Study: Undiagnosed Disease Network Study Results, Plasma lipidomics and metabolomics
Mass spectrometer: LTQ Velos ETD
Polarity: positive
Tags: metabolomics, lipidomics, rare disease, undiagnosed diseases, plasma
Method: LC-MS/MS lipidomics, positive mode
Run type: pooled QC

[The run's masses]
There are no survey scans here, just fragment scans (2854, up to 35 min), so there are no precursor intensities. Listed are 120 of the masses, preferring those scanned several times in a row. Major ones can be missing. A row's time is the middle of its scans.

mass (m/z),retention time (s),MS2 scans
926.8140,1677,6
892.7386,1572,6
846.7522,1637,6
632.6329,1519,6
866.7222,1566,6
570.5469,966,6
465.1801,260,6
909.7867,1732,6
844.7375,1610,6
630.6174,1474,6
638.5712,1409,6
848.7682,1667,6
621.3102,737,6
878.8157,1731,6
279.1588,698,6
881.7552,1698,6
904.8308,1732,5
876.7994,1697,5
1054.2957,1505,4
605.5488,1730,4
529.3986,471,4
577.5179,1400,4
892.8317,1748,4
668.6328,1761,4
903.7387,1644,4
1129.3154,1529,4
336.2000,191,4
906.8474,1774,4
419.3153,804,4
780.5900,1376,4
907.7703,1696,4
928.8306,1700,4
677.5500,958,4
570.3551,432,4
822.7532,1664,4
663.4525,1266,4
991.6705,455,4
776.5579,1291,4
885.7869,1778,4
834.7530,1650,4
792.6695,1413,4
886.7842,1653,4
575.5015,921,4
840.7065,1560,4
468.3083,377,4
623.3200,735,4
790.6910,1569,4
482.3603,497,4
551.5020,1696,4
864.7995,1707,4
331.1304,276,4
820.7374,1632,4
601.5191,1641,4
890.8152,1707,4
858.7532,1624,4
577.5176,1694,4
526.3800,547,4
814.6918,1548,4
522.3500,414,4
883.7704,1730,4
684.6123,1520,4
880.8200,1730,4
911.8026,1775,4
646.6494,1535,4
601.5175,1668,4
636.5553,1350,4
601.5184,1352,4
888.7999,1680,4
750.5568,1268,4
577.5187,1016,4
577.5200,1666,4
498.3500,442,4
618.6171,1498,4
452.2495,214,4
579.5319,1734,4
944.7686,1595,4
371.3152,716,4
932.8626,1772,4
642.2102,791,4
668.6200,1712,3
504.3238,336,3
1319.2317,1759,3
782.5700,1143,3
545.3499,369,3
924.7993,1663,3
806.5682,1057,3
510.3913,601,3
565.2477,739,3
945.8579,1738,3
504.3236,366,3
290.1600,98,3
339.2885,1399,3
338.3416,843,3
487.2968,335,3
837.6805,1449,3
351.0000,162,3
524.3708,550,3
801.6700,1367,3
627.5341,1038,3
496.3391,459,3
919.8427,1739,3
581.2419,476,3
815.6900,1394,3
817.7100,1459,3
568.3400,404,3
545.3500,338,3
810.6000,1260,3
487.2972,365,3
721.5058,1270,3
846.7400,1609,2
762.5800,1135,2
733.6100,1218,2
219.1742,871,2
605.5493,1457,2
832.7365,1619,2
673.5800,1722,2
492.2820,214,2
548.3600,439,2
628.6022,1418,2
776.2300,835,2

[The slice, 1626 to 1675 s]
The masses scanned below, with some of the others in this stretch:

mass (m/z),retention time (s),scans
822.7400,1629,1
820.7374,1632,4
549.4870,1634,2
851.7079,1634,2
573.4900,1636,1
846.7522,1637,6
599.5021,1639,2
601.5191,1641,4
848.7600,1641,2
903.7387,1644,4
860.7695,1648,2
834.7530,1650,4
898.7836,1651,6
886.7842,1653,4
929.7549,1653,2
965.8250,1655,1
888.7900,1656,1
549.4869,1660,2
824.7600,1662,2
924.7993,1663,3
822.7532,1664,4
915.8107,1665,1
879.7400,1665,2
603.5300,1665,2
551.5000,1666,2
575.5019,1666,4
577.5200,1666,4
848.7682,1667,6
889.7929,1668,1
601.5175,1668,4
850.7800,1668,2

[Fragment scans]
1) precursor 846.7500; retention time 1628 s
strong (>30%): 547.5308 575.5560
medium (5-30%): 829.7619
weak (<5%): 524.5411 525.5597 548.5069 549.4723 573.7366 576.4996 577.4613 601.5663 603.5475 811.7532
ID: The ion is C53H100NO6+. A better scan would help confirm this.

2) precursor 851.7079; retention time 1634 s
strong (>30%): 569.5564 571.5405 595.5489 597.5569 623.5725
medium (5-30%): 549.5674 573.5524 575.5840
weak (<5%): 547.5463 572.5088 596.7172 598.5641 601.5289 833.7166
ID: Likely formula C53H96O6 ([M+Na]+, ion C53H96NaO6+). Class: Glycerolipids. A better scan would help confirm this.
Annotated peaks:
  547.5463 C37H71O2+
  571.5405 C37H72NaO2+
  597.5569 C39H74NaO2+
  623.5725 C41H76NaO2+

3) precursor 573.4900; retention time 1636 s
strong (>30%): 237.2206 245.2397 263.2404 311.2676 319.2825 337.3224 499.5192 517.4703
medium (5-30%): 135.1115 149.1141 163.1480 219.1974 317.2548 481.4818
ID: By mass alone: 163.1480 C12H19+.

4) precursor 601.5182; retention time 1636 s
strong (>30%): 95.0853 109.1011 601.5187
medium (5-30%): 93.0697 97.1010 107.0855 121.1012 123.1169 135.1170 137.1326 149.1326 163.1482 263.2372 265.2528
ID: Ion formula probably C39H69O4+.
Annotated peaks:
  93.0697 C7H9+
  95.0853 C7H11+
  97.1010 C7H13+
  107.0855 C8H11+
  109.1011 C8H13+
  121.1012 C9H13+
  123.1169 C9H15+
  135.1170 C10H15+
  137.1326 C10H17+
  149.1326 C11H17+
  163.1482 C12H19+
  263.2372 C18H31O+
  265.2528 C18H33O+
  601.5187 precursor

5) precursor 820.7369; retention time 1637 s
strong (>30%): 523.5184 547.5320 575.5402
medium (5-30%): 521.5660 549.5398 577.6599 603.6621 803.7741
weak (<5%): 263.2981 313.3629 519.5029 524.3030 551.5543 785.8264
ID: The ion is C51H98NO6+. Class: Glycerolipids. A better scan would help confirm this.
Annotated peaks:
  521.5660 C36H73O+
  575.5402 C38H71O3+

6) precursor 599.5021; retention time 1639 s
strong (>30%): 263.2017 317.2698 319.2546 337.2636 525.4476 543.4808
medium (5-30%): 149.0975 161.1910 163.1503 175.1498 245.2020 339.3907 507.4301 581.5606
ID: Ion formula probably C39H67O4+.

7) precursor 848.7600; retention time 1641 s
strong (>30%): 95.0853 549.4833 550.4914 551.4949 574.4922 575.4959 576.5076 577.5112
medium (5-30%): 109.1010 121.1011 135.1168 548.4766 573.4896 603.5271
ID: The ion is C53H100NO6+. The selected precursor is its M+2 isotope peak.

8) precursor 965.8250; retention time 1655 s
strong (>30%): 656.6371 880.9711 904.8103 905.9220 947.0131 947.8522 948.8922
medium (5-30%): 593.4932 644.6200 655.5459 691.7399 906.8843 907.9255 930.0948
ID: Ion formula probably C61H109N2O6+. Another ion of the same compound would help confirm this.

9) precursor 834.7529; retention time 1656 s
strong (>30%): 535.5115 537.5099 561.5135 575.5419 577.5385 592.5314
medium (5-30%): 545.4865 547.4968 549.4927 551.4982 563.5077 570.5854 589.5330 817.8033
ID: Ion formula probably C52H100NO6+.
Annotated peaks:
  561.5135 C36H67NO3+•
  575.5419 C38H71O3+
  592.5314 C37H70NO4+

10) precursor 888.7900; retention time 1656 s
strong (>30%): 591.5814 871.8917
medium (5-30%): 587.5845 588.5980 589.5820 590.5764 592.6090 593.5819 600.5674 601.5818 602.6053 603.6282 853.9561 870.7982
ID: Ion formula probably C56H104NO6+. The selected precursor is its M+2 isotope peak.

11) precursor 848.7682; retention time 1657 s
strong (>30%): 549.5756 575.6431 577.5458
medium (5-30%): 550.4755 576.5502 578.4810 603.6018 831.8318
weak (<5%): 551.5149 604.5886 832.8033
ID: Ion formula probably C53H102NO6+. A better scan would help confirm this.

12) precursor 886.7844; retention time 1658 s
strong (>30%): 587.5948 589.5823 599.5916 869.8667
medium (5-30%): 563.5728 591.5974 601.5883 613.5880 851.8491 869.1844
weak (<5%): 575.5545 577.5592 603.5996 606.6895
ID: Ion formula probably C56H104NO6+. A better scan would help confirm this.

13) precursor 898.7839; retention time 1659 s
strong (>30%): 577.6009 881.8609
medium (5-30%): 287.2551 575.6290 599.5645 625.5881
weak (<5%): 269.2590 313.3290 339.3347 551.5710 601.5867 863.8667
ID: Ion formula probably C57H104NO6+.

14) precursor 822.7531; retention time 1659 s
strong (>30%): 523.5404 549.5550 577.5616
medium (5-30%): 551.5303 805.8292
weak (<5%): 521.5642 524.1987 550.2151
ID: Ion formula probably C51H100NO6+. A better scan would help confirm this.

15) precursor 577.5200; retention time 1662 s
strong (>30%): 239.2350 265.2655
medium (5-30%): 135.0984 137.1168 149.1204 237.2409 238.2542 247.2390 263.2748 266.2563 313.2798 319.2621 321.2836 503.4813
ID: The ion is C37H69O4+. A better scan would help confirm this. Much of the strong signal is not assigned to this ion.

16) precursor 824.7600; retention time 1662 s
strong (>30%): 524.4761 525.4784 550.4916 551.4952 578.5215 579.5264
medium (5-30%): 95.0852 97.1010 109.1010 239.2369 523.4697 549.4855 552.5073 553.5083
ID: Ion formula probably C51H100NO6+. The selected precursor is its M+2 isotope peak.

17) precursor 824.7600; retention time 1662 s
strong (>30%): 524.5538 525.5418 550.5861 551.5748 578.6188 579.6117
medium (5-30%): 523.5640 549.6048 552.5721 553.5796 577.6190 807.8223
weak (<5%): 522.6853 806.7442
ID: Ion formula probably C51H100NO6+. The selected precursor is its M+2 isotope peak.

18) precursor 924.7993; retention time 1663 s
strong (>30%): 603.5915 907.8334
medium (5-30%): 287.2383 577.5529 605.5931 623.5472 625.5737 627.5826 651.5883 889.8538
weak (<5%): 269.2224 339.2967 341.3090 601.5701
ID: Ion formula probably C59H106NO6+.

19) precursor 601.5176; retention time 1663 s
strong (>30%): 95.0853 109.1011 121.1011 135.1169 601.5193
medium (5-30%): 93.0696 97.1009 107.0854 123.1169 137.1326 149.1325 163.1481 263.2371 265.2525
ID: Ion formula probably C39H69O4+.
Annotated peaks:
  93.0696 C7H9+
  95.0853 C7H11+
  97.1009 C7H13+
  107.0854 C8H11+
  109.1011 C8H13+
  121.1011 C9H13+
  123.1169 C9H15+
  135.1169 C10H15+
  137.1326 C10H17+
  149.1325 C11H17+
  163.1481 C12H19+
  263.2371 C18H31O+
  265.2525 C18H33O+
  601.5193 precursor

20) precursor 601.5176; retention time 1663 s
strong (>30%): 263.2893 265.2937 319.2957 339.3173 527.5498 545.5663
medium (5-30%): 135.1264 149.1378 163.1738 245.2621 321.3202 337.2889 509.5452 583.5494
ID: Ion formula probably C39H69O4+. A better scan would help confirm this. Much of the strong signal is not assigned to this ion.

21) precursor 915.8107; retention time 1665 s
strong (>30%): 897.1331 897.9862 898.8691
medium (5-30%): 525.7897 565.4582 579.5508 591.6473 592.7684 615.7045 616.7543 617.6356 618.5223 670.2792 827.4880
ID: Ion formula probably C57H107N2O6+. Another ion of the same compound would help confirm this.

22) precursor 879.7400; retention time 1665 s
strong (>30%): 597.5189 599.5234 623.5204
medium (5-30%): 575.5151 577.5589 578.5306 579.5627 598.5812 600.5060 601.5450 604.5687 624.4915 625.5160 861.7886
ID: Likely formula C55H100O6 ([M+Na]+, ion C55H100NaO6+). Class: Glycerolipids. A better scan would help confirm this.
Annotated peaks:
  575.5151 C39H68NaO+
  599.5234 C36H71O6+
  623.5204 C36H72NaO6+
  625.5160 C39H70NaO4+

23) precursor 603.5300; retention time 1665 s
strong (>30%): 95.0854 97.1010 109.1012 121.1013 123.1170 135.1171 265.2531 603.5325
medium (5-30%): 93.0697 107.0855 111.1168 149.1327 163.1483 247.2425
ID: Ranked ion formulas (unconfirmed): C34H71N2O6+ 0.72. Assuming C34H71N2O6+: fragment formulas: 265.2531 C18H33O+, 247.2425 C18H31+, 163.1483 C12H19+, 149.1327 C11H17+, 135.1171 C10H15+, 123.1170 C9H15+, 121.1013 C9H13+, 111.1168 C8H15+, 109.1012 C8H13+, 107.0855 C8H11+, 97.1010 C7H13+, 95.0854 C7H11+, 93.0697 C7H9+.

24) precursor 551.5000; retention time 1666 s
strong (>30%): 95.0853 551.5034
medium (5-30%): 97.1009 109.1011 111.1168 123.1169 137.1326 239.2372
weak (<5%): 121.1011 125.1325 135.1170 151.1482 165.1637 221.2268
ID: By mass alone: 165.1637 C12H21+, 151.1482 C11H19+, 137.1326 C10H17+, 135.1170 C10H15+, 125.1325 C9H17+, 123.1169 C9H15+, 121.1011 C9H13+, 111.1168 C8H15+, 109.1011 C8H13+, 97.1009 C7H13+, 95.0853 C7H11+. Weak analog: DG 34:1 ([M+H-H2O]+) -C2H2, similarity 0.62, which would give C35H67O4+.

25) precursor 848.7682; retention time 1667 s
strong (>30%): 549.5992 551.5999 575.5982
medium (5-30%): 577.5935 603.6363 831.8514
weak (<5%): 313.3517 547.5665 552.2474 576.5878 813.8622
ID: Ion formula probably C53H102NO6+. A better scan would help confirm this.
Annotated peaks:
  577.5935 C39H77O2+

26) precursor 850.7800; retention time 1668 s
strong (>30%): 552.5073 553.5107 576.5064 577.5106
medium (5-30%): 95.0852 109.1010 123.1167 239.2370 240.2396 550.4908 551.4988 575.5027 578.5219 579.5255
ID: The ion is C53H102NO6+. The selected precursor is its M+2 isotope peak.

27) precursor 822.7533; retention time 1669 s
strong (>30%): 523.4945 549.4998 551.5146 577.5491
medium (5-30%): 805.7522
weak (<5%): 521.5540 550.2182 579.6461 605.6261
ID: The ion is C51H100NO6+. A better scan would help confirm this.

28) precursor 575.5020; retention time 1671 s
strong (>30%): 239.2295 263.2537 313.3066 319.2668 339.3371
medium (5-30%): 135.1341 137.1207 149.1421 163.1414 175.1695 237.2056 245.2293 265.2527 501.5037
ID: Ion formula probably C37H67O4+. Much of the strong signal is not assigned to this ion.

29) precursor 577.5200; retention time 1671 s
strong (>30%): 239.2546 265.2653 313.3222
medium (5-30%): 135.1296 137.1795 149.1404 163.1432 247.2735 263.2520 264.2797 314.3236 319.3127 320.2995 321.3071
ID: The ion is C37H69O4+. A better scan would help confirm this. Much of the strong signal is not assigned to this ion.

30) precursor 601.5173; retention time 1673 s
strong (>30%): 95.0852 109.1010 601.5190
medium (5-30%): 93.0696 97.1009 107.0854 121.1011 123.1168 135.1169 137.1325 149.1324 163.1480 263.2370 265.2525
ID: Likely formula C39H70O5 ([M+H-H2O]+, ion C39H69O4+).
Annotated peaks:
  93.0696 C7H9+
  95.0852 C7H11+
  97.1009 C7H13+
  107.0854 C8H11+
  109.1010 C8H13+
  121.1011 C9H13+
  123.1168 C9H15+
  135.1169 C10H15+
  137.1325 C10H17+
  149.1324 C11H17+
  163.1480 C12H19+
  263.2370 C18H31O+
  265.2525 C18H33O+
  601.5190 precursor

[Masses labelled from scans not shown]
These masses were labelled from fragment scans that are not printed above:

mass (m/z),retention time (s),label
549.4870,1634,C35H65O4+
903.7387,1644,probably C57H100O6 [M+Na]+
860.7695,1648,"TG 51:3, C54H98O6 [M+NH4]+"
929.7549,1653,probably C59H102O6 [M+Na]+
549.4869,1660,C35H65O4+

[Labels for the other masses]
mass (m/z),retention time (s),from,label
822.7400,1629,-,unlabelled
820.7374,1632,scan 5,probably C51H98NO6+
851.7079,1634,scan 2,probably C53H96O6 [M+Na]+
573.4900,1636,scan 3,unlabelled
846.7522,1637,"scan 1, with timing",probably [M+NH4]+ of the molecule that gives 851.7079 (C53H96O6)
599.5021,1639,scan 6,tentatively C39H67O4+
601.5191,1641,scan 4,tentatively C39H69O4+
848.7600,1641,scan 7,perhaps an isotope peak of C53H100NO6+
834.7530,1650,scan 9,tentatively C52H100NO6+
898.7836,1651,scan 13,tentatively C57H104NO6+
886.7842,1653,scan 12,tentatively C56H104NO6+
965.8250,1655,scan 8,tentatively C61H109N2O6+
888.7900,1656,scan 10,perhaps an isotope peak of C56H104NO6+
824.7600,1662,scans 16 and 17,perhaps an isotope peak of C51H100NO6+
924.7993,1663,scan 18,tentatively C59H106NO6+
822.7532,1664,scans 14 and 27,tentatively C51H100NO6+
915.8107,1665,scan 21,tentatively C57H107N2O6+
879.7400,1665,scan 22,probably C55H100O6 [M+Na]+
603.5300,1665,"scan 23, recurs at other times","unlabelled (perhaps background, or a peak's tail)"
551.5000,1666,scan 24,unlabelled
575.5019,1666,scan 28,tentatively C37H67O4+ (the spectrum may be mixed)
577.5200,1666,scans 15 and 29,probably C37H69O4+ (the spectrum may be mixed)
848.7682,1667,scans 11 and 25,tentatively C53H102NO6+
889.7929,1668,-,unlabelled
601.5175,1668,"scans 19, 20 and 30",probably C39H70O5 [M+H-H2O]+
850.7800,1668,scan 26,perhaps an isotope peak of C53H102NO6+

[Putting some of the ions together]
- At 1634 s, 2 masses probably come from one molecule, C53H96O6: 851.7079 [M+Na]+ and 846.7522 [M+NH4]+.